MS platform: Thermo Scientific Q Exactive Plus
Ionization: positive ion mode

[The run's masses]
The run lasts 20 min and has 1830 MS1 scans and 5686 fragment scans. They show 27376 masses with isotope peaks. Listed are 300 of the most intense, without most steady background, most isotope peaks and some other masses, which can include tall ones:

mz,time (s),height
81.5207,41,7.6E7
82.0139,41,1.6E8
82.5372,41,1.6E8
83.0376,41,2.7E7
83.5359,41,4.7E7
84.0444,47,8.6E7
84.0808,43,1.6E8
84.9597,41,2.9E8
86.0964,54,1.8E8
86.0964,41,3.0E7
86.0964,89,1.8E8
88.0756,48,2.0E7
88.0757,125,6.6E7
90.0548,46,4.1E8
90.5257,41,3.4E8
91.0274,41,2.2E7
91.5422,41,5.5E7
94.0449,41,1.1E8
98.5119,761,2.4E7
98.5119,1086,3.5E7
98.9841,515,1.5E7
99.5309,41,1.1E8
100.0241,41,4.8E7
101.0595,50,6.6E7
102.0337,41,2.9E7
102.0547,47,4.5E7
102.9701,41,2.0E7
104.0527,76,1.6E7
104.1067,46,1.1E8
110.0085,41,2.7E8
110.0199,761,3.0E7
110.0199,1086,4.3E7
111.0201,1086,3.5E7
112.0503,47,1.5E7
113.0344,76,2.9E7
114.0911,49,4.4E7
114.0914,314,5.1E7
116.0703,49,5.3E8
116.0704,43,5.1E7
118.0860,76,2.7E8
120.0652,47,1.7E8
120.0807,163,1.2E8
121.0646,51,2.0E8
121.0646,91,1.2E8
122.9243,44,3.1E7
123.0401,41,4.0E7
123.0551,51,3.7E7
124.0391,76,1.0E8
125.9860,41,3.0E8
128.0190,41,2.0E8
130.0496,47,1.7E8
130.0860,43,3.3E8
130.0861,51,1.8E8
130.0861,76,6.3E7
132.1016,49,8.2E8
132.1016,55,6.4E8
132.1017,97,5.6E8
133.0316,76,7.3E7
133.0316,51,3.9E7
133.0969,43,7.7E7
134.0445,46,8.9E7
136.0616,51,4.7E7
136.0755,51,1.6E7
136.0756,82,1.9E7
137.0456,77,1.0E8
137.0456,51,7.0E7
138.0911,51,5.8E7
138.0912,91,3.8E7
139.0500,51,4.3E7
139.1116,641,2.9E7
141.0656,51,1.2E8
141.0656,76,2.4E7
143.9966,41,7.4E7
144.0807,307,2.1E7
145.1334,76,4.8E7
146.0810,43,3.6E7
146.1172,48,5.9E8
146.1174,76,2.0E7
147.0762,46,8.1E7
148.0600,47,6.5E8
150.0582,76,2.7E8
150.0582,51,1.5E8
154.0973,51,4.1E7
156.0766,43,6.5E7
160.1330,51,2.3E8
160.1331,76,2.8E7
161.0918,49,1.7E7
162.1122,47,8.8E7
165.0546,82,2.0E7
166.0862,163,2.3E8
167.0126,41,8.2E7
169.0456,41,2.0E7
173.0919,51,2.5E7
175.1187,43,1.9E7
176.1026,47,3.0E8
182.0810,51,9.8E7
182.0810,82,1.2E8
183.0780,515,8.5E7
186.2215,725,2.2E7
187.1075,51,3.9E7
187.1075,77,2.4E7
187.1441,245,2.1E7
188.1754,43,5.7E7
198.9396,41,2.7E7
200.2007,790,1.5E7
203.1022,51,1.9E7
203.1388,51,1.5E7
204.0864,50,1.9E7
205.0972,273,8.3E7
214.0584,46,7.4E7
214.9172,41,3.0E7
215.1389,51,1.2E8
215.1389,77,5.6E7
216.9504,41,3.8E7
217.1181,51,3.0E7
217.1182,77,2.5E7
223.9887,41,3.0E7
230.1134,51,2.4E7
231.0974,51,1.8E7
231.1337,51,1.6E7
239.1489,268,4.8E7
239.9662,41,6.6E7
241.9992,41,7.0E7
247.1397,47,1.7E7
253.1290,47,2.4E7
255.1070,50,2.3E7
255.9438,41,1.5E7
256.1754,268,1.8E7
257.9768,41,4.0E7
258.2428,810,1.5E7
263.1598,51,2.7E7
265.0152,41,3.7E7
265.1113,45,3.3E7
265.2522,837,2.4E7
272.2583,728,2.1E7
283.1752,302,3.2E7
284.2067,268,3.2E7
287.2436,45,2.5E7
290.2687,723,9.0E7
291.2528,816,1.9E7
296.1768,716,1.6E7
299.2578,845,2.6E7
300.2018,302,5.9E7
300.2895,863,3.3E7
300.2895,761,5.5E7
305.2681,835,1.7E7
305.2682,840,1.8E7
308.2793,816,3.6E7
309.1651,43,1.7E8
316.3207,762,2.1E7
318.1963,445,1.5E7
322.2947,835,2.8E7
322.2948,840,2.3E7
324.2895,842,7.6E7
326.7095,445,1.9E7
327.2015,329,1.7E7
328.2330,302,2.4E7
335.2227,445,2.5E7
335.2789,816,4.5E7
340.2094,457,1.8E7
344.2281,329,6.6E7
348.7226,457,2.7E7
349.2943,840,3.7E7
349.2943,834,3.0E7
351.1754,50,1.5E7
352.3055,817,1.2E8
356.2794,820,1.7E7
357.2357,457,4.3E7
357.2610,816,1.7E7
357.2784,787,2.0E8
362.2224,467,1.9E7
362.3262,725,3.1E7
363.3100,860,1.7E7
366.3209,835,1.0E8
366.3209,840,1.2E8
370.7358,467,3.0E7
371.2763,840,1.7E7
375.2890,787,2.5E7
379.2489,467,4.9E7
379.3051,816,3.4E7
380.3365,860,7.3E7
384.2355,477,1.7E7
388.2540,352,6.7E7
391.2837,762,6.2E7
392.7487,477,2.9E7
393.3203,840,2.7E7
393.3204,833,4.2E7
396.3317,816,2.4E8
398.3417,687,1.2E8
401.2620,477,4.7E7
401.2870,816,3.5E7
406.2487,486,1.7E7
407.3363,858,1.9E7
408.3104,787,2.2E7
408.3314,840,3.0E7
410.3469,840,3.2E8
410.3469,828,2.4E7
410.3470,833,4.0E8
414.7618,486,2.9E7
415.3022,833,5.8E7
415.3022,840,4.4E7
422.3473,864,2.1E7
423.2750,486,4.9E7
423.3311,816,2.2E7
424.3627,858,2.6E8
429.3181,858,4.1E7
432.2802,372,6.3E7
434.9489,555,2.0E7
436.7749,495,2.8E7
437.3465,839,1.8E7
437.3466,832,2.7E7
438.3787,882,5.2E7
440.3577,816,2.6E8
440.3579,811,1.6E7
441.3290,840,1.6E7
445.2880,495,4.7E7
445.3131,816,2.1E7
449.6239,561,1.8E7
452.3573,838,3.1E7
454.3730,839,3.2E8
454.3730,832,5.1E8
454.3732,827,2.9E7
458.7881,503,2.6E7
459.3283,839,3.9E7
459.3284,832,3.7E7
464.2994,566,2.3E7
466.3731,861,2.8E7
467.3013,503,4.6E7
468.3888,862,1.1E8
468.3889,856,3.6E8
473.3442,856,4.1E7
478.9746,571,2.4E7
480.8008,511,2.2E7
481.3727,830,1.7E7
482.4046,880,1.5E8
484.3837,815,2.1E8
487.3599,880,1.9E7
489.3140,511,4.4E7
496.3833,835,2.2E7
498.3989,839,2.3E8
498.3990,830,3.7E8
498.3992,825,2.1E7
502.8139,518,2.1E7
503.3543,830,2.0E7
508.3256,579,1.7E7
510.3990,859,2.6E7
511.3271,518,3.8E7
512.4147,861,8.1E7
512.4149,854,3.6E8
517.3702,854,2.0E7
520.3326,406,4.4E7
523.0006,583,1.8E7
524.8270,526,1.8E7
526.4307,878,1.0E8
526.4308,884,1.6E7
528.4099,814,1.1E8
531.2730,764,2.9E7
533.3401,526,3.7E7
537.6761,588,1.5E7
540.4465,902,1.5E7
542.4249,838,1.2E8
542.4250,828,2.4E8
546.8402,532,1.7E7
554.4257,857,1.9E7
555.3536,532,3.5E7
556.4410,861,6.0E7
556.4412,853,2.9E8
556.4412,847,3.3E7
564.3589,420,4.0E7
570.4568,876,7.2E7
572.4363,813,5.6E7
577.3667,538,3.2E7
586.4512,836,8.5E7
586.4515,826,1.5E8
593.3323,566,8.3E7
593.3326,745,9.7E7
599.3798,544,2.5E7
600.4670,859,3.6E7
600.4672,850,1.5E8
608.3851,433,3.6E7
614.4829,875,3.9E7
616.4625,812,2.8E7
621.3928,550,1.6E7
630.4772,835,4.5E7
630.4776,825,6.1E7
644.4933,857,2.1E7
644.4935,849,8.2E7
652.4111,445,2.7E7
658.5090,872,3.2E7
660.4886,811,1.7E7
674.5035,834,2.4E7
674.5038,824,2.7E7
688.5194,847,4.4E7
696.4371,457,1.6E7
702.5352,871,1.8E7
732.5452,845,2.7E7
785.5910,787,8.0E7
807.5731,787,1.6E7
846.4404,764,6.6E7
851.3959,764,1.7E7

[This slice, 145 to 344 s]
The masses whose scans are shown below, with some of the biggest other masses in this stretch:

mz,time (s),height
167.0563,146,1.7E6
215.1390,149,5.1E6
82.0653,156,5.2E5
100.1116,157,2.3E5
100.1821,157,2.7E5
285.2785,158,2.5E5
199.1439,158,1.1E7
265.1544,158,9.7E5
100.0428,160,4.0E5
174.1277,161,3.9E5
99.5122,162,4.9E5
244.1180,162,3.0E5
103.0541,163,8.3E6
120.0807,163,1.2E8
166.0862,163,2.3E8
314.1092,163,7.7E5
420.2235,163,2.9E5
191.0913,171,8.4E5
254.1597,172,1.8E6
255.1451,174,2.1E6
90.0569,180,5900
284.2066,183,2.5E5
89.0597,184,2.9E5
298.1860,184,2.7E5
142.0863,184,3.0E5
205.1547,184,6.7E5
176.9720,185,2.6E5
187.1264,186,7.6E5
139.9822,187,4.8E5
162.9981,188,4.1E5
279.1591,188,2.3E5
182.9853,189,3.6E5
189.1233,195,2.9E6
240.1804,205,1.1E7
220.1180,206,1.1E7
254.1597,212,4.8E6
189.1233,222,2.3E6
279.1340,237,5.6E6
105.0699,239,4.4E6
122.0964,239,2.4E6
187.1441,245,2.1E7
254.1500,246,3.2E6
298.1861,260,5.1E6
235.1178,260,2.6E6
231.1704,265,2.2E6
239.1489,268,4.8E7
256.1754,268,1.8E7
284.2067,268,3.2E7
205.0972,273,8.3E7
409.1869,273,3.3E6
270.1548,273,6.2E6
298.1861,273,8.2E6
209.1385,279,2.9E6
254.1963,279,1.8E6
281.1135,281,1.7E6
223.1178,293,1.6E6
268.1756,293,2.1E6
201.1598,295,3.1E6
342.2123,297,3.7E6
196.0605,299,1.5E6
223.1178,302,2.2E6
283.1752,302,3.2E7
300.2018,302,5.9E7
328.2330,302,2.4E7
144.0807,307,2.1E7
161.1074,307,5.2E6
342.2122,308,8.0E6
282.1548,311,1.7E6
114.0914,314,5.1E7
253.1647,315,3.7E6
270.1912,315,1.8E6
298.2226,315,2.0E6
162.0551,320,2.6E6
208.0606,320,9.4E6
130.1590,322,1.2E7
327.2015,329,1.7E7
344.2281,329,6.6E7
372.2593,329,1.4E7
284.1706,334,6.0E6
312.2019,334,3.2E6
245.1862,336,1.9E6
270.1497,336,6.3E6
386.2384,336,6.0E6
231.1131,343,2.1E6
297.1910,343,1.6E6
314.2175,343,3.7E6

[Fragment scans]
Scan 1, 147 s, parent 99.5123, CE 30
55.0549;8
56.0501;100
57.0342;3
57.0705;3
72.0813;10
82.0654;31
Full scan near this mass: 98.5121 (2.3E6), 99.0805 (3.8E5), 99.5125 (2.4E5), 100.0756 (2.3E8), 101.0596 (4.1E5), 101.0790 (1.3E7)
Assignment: Unknown. The spectrum may be mixed.

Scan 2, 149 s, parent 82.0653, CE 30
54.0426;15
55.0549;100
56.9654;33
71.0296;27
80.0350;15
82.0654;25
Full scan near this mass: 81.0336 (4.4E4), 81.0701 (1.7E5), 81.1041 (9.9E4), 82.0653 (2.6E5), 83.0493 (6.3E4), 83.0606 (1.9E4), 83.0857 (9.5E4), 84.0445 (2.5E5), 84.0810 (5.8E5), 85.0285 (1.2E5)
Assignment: Mass differences fit HCN to 55.0549. By mass alone: 55.0549 C4H7+.

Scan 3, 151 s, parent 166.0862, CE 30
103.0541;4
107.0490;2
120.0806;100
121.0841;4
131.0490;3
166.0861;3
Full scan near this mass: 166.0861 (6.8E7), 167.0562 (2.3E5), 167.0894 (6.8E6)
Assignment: Level 2: Phenylalanine | C9H11NO2 | [M+H]+ | NC(Cc1ccccc1)C(=O)O.
Peak assignments: m/z 103.0541 C8H7+ (CH5NO2 lost) | m/z 107.0490 C7H7O+ (C2H5NO lost) | m/z 120.0806 C8H10N+ (CH2O2 lost) | m/z 131.0490 C9H7O+ (H2O + NH3 lost) | m/z 166.0861 C9H12NO2+ (precursor)

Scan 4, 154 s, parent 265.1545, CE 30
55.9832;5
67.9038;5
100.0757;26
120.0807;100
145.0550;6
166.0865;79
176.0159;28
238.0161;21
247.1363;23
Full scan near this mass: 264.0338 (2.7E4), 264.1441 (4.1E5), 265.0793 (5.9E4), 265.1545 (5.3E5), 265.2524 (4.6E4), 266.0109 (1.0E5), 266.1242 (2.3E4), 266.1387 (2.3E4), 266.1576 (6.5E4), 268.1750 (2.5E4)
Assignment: Tentatively 2-(5-aminopentanoylamino)-3-phenylpropanoic acid, NCCCCC(=O)NC(Cc1ccccc1)C(=O)O or a related isomer (C14H20N2O3, [M+H]+). Estimated probability 0.51.
Possible structures for C14H20N2O3 [M+H]+ (probability): 2-(5-aminopentanoylamino)-3-phenylpropanoic acid, NCCCCC(=O)NC(Cc1ccccc1)C(=O)O, p=0.24 | 2-(4-aminopentanoylamino)-3-phenylpropanoic acid, CC(N)CCC(=O)NC(Cc1ccccc1)C(=O)O, p=0.11 | 2-[(4-amino-2-methylbutanoyl)amino]-3-phenylpropanoic acid, CC(CCN)C(=O)NC(Cc1ccccc1)C(=O)O, p=0.04 | not listed, p=0.61
Peak assignments: m/z 100.0757 C5H10NO+ | m/z 120.0807 C8H10N+ | m/z 166.0865 C9H12NO2+ (C5H9NO lost)

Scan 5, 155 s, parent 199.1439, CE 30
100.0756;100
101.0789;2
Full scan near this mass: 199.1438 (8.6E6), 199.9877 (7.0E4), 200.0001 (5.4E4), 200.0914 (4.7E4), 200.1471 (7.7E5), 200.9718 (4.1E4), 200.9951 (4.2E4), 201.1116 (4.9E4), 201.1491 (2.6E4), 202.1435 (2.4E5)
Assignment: Ion formula C10H19N2O2+; adduct and structure open. Estimated probability 0.99.
Peak assignments: m/z 100.0756 C5H10NO+ (C5H9NO lost)

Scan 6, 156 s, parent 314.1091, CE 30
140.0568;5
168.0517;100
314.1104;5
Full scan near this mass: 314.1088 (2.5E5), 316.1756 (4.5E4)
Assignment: Tentative composition C11H16N5O6+. Estimated probability 0.76.
Peak assignments: m/z 168.0517 C5H6N5O2+ | m/z 314.1104 C11H16N5O6+ (precursor)

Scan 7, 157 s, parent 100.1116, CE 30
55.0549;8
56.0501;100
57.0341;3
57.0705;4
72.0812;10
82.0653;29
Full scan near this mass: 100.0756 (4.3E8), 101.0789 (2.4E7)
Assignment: Ion C6H14N+, likely [M+H]+ of C6H13N; structure open. Estimated probability 1.00.
Possible structures for C6H13N [M+H]+ (probability): Cyclohexylamine, NC1CCCCC1, p=0.21 | 4-Methylpiperidine, CC1CCNCC1, p=0.08 | Hexamethyleneimine, C1CCCNCC1, p=0.03 | not listed, p=0.68
Peak assignments: m/z 55.0549 C4H7+ (C2H7N lost) | m/z 56.0501 C3H6N+ (C3H8 lost) | m/z 72.0812 C4H10N+ (C2H4 lost)

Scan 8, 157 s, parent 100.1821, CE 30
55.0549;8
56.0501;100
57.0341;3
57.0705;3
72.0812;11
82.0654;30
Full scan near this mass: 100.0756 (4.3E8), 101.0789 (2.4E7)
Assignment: Unknown. The spectrum may be mixed.

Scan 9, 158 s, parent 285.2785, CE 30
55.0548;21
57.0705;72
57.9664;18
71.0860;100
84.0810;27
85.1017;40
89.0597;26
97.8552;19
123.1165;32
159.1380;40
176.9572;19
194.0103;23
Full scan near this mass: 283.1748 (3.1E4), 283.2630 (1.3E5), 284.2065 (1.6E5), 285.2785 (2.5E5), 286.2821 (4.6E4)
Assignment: By mass alone: 159.1380 C9H19O2+, 89.0597 C4H9O2+, 85.1017 C6H13+, 84.0810 C5H10N+, 71.0860 C5H11+, 57.0705 C4H9+, 55.0548 C4H7+. Often a marker: 89.0597 (polyethylene glycol unit), 84.0810 (lysine or pipecolate immonium); isomers are possible.

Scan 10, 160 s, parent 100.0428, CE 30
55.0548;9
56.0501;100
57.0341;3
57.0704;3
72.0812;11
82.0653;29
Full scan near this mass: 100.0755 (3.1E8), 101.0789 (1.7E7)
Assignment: Not annotated. The spectrum may be mixed.

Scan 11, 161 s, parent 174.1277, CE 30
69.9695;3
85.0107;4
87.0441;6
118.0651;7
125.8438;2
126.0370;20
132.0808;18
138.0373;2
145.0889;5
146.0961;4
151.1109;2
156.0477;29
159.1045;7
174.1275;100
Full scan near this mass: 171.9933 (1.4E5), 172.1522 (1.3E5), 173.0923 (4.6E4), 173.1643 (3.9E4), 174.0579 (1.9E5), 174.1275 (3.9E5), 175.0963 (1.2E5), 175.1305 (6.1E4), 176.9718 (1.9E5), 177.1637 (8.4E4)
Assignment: Ion formula C12H16N+; adduct and structure open.

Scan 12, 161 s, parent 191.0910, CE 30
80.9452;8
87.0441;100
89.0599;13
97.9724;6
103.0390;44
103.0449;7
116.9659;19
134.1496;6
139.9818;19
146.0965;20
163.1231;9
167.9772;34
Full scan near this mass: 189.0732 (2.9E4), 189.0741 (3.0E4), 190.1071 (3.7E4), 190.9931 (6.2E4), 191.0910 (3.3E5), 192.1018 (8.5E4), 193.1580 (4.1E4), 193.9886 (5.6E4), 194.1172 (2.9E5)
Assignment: Ion formula C8H15O5+; adduct and structure open. Estimated probability 0.98.
Peak assignments: m/z 87.0441 C4H7O2+ | m/z 89.0599 C4H9O2+ | m/z 103.0390 C4H7O3+ (C4H8O2 lost)

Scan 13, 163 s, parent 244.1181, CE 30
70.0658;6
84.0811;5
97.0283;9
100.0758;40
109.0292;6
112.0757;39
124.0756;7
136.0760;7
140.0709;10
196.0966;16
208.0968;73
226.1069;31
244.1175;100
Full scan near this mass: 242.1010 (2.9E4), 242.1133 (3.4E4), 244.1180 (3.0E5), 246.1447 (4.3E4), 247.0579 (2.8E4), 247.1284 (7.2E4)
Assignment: Ion formula C11H18NO5+; adduct and structure open. Estimated probability 0.99. Class: Organooxygen compounds.
Possible structures for C11H19NO6 [M+H-H2O]+ (probability): O=C1CCCCN1CC1(O)OC(CO)C(O)C1O (in silico), p=0.09 | O=C1CCCCN1CC1(O)OCC(O)C(O)C1O (in silico), p=0.04 | not listed, p=0.87
Peak assignments: m/z 70.0658 C4H8N+ | m/z 84.0811 C5H10N+ | m/z 97.0283 C5H5O2+ | m/z 100.0758 C5H10NO+ | m/z 109.0292 C6H5O2+ | m/z 112.0757 C6H10NO+ | m/z 124.0756 C7H10NO+ | m/z 136.0760 C8H10NO+ | m/z 140.0709 C7H10NO2+ | m/z 196.0966 C10H14NO3+ (CH4O2 lost) | m/z 208.0968 C11H14NO3+ (2 H2O lost) | m/z 226.1069 C11H16NO4+ (H2O lost) | m/z 244.1175 C11H18NO5+ (precursor)

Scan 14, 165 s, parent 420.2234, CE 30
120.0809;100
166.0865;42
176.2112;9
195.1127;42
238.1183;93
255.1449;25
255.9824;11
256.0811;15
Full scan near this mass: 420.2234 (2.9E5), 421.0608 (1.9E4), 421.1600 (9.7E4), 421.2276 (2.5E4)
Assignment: By mass alone: 120.0809 C8H10N+. Often a marker: 120.0809 (phenylalanine immonium); isomers are possible.

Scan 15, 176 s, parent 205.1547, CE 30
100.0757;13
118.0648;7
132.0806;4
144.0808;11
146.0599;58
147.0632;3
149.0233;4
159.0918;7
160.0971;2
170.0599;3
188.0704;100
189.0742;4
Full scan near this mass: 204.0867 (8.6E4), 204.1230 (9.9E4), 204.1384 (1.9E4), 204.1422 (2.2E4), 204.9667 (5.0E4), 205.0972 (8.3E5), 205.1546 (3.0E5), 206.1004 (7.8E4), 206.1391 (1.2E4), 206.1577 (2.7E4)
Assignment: Tentative composition C9H21N2O3+. Another ion of the same compound would help confirm this. Much of the strong signal is not assigned to this ion. The spectrum may be mixed.

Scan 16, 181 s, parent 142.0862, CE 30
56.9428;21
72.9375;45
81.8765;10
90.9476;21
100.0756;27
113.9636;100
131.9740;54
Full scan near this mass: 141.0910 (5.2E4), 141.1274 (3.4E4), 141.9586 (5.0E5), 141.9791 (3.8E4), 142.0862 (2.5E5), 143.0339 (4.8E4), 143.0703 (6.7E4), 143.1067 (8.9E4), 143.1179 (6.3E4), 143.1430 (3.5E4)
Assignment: Tentative composition C7H12NO2+. Much of the strong signal is not assigned to this ion. The spectrum may be mixed.

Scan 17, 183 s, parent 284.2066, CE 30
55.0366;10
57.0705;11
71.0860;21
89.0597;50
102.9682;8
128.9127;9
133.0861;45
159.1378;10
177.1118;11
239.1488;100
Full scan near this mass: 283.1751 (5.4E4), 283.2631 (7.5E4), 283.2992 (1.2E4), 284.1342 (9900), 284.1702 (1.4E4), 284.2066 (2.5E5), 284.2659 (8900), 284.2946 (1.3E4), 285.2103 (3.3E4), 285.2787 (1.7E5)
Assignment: Ion C12H30NO6+, likely [M+NH4]+ of C12H26O6; structure open. Estimated probability 0.86. Class: Organooxygen compounds. This scan alone may not settle the call.
Possible structures for C12H26O6 [M+NH4]+ (probability): 3,6,9,12,15-Pentaoxaheptadecan-1-ol, CCOCCOCCOCCOCCOCCO, p=0.49 | not listed, p=0.51
Peak assignments: m/z 57.0705 C4H9+ | m/z 71.0860 C5H11+ | m/z 89.0597 C4H9O2+ | m/z 159.1378 C9H19O2+ | m/z 239.1488 C10H23O6+ (C2H7N lost)

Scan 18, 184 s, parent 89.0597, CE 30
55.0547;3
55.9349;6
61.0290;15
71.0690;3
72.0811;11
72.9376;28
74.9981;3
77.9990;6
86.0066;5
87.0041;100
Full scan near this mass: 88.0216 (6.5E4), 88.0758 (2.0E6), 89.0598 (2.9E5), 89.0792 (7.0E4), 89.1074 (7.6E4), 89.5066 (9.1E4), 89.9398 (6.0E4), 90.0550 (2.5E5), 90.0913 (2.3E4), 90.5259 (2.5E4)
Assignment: Ion formula C4H9O2+; adduct and structure open. This scan alone may not settle the call. Much of the strong signal is not assigned to this ion. The spectrum may be mixed.

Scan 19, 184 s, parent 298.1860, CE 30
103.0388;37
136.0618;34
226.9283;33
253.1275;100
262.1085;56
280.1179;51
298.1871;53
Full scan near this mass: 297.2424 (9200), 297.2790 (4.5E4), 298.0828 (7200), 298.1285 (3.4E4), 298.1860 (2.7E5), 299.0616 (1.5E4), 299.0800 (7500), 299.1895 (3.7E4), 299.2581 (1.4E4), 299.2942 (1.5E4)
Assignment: Ion formula C12H28NO7+; adduct and structure open. This scan alone may not settle the call.

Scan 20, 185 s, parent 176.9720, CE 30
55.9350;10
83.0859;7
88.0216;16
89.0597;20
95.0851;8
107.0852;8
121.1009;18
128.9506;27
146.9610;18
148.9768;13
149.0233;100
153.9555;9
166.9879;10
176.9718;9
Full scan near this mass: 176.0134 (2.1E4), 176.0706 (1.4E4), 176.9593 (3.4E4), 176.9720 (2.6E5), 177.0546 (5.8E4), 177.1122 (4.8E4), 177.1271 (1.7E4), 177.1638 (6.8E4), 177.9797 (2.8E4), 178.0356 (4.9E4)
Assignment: Likely inorganic or metal-containing ion. Estimated probability 0.80.

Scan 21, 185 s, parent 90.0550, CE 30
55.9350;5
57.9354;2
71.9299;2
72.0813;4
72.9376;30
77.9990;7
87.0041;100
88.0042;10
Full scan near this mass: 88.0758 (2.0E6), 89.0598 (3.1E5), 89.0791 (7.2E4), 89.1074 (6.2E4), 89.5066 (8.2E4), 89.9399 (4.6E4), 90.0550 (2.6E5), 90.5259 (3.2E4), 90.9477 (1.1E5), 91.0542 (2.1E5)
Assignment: Ion formula C3H8NO2+; adduct and structure open. Much of the strong signal is not assigned to this ion.

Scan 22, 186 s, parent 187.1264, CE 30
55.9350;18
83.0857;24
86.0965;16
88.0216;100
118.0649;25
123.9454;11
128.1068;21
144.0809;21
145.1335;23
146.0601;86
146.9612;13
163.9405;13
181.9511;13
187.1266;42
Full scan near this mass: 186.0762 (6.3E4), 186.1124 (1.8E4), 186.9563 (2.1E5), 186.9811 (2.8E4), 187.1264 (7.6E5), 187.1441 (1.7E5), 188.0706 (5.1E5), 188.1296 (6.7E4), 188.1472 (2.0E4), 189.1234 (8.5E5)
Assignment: Ion formula C9H19N2S+; adduct and structure open. This scan alone may not settle the call. Much of the strong signal is not assigned to this ion.

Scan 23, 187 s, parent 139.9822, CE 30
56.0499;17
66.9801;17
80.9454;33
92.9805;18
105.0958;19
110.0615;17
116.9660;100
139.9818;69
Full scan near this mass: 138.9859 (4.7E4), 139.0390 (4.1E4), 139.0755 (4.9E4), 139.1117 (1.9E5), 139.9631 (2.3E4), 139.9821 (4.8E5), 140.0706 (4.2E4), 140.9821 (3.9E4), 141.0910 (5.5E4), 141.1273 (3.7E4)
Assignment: Likely inorganic or metal-containing ion. Estimated probability 0.65.

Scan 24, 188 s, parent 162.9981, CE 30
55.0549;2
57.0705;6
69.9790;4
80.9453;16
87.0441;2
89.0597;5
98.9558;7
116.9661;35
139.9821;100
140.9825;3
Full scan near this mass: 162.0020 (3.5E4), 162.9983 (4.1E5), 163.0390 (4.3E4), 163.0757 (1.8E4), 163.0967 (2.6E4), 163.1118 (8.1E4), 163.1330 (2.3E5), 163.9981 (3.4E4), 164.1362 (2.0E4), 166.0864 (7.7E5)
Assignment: Likely inorganic or metal-containing ion. Estimated probability 0.80. The spectrum may be mixed.

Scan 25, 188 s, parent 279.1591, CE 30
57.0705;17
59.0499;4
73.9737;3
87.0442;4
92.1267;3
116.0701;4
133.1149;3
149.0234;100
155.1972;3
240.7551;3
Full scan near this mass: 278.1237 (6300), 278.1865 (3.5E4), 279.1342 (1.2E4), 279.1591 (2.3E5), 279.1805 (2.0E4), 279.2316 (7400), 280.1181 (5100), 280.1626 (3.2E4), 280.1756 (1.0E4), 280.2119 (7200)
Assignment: Ion C16H23O4+, likely [M+H]+ of C16H22O4; structure open. Estimated probability 0.95. Class: Benzene and substituted derivatives.
Peak assignments: m/z 57.0705 C4H9+ | m/z 87.0442 C4H7O2+ | m/z 149.0234 C8H5O3+

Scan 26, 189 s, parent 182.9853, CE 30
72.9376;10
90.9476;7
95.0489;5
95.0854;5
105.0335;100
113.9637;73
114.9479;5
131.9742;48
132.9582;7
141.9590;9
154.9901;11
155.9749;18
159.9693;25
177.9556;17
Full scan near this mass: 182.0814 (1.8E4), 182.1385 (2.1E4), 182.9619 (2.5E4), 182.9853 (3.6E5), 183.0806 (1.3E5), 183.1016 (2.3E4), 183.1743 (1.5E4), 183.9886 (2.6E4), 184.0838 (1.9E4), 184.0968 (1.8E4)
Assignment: Likely inorganic or metal-containing ion. Estimated probability 0.80.

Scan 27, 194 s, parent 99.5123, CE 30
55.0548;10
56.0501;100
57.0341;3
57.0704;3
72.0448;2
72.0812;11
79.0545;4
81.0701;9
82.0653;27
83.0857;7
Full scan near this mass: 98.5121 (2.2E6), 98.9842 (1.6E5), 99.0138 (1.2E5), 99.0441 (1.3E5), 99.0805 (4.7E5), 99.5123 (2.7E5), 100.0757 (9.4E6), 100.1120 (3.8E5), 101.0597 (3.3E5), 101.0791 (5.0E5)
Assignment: Unassigned. The spectrum may be mixed.

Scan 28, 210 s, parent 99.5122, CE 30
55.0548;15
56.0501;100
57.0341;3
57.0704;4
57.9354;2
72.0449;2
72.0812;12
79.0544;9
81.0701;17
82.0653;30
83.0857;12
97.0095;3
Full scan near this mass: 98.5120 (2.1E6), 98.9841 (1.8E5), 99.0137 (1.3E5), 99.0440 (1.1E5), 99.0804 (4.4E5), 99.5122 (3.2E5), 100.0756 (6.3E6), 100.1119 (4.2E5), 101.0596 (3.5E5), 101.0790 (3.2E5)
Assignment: Unassigned. The spectrum may be mixed.

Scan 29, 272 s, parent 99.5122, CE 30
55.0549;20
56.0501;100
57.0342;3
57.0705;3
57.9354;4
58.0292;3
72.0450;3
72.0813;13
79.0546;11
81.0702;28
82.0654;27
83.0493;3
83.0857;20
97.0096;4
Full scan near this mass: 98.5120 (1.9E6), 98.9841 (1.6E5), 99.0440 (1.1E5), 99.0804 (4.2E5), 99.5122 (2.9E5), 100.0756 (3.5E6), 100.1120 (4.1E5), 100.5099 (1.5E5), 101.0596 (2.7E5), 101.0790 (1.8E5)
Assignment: Unknown. The spectrum may be mixed.

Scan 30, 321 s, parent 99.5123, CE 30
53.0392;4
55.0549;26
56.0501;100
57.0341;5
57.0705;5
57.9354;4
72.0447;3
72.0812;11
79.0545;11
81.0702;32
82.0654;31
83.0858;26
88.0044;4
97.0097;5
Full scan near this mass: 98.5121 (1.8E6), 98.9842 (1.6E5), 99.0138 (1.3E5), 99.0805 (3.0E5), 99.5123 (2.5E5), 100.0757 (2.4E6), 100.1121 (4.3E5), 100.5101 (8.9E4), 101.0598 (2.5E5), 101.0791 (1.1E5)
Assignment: Not annotated. The spectrum may be mixed.

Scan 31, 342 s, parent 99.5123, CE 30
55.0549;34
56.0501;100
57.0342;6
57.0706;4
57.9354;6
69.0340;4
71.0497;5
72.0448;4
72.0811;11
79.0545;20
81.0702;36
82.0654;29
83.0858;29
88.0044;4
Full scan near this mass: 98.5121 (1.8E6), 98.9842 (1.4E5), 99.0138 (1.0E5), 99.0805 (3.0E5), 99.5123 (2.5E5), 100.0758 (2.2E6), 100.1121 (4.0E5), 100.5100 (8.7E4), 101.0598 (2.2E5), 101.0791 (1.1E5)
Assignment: Unknown. The spectrum may be mixed.

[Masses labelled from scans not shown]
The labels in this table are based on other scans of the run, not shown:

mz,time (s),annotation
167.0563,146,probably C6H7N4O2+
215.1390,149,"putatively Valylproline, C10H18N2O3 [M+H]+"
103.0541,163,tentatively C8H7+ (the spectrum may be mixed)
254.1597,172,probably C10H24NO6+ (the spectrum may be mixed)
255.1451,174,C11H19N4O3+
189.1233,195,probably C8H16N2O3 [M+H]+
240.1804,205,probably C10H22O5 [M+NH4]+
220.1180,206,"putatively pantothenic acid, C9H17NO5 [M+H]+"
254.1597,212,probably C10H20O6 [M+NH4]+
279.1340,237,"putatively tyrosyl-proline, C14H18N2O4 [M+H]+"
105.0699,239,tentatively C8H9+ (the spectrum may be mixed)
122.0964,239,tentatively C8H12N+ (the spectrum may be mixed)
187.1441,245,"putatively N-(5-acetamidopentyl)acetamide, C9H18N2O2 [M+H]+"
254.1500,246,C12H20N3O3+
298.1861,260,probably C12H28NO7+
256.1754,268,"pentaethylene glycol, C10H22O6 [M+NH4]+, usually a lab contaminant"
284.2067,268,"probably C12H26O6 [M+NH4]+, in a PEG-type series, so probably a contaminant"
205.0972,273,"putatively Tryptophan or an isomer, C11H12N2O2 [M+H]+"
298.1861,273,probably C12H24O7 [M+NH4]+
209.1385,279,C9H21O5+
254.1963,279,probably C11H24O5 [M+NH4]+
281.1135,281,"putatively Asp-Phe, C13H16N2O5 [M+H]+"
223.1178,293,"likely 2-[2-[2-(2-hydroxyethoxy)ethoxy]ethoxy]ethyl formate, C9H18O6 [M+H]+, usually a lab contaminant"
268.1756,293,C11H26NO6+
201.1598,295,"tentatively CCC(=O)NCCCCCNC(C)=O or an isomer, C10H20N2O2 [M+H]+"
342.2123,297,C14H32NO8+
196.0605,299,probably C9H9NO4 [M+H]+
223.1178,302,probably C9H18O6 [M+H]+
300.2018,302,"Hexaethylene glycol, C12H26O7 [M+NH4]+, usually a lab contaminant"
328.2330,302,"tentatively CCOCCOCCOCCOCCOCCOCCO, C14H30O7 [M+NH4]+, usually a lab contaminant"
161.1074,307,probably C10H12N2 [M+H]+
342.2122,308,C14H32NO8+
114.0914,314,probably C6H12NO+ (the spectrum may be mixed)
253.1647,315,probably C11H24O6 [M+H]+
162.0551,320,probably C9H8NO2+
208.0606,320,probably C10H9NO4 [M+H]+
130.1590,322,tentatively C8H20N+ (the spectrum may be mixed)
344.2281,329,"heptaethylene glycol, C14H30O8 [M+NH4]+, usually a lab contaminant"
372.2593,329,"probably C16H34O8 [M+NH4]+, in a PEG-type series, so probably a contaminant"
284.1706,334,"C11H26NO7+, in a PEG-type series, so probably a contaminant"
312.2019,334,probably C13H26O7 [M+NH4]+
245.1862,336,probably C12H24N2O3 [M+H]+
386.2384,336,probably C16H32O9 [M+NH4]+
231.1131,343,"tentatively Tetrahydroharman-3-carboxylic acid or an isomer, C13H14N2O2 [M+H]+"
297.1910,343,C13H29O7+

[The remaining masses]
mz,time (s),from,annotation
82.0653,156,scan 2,unknown
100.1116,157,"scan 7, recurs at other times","probably C6H13N [M+H]+ (perhaps background, or a peak's tail)"
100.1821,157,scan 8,unknown
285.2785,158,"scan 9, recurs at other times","unknown (perhaps background, or a peak's tail)"
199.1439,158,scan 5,C10H19N2O2+
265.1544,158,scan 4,"tentatively 2-(5-aminopentanoylamino)-3-phenylpropanoic acid or an isomer, C14H20N2O3 [M+H]+"
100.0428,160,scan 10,unknown
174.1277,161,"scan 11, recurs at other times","probably C12H16N+ (perhaps background, or a peak's tail)"
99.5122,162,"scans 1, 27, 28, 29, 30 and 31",unknown
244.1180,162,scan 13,C11H18NO5+
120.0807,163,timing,probably an in-source fragment of the molecule that gives 166.0862 (putatively Phenylalanine)
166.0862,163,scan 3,"putatively Phenylalanine, C9H11NO2 [M+H]+"
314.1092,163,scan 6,tentatively C11H16N5O6+
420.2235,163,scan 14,unknown
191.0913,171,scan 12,C8H15O5+
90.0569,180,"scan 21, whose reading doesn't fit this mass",unknown
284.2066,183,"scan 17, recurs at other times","probably C12H26O6 [M+NH4]+ (perhaps background, or a peak's tail)"
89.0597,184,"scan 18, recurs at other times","probably C4H9O2+ (the spectrum may be mixed) (perhaps background, or a peak's tail)"
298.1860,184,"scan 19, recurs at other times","probably C12H28NO7+ (perhaps background, or a peak's tail)"
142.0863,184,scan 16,tentatively C7H12NO2+ (the spectrum may be mixed)
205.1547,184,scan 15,tentatively C9H21N2O3+ (the spectrum may be mixed)
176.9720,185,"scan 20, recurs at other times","probably an inorganic or metal-containing ion (perhaps background, or a peak's tail)"
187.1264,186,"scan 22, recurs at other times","probably C9H19N2S+ (the spectrum may be mixed) (perhaps background, or a peak's tail)"
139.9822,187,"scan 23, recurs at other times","probably an inorganic or metal-containing ion (perhaps background, or a peak's tail)"
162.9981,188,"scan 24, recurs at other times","probably an inorganic or metal-containing ion (perhaps background, or a peak's tail)"
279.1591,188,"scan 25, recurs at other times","probably C16H22O4 [M+H]+ (perhaps background, or a peak's tail)"
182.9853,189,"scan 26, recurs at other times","probably an inorganic or metal-containing ion (perhaps background, or a peak's tail)"
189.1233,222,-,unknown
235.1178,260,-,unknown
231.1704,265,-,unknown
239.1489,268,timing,"probably [M+H]+ of the molecule that gives 256.1754 (pentaethylene glycol), usually a lab contaminant"
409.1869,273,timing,probably [2M+H]+ of the molecule that gives 205.0972 (putatively Tryptophan or an isomer)
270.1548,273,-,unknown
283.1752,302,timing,"probably [M+H]+ of the molecule that gives 300.2018 (Hexaethylene glycol), usually a lab contaminant"
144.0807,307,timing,probably [M+H-NH3]+ of the molecule that gives 161.1074 (C10H12N2)
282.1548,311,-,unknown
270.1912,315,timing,probably [M+NH4]+ of the molecule that gives 253.1647 (C11H24O6)
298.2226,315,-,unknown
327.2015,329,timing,"probably [M+H]+ of the molecule that gives 344.2281 (heptaethylene glycol), usually a lab contaminant"
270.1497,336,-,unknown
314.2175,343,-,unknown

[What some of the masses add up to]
- At 163 s, 2 masses probably come from one molecule, putatively Phenylalanine (C9H11NO2): 166.0862 [M+H]+ and 120.0807 fragment.
- At 268 s, 2 masses probably come from one molecule, pentaethylene glycol (C10H22O6), usually a lab contaminant: 256.1754 [M+NH4]+ and 239.1489 [M+H]+.
- At 273 s, 2 masses probably come from one molecule, putatively Tryptophan or an isomer (C11H12N2O2): 205.0972 [M+H]+ and 409.1869 [2M+H]+.
- At 302 s, 2 masses probably come from one molecule, Hexaethylene glycol (C12H26O7), usually a lab contaminant: 300.2018 [M+NH4]+ and 283.1752 [M+H]+.
- At 307 s, 2 masses probably come from one molecule, C10H12N2: 161.1074 [M+H]+ and 144.0807 [M+H-NH3]+.
- At 315 s, 2 masses probably come from one molecule, C11H24O6: 253.1647 [M+H]+ and 270.1912 [M+NH4]+.
- At 329 s, 2 masses probably come from one molecule, heptaethylene glycol (C14H30O8), usually a lab contaminant: 344.2281 [M+NH4]+ and 327.2015 [M+H]+.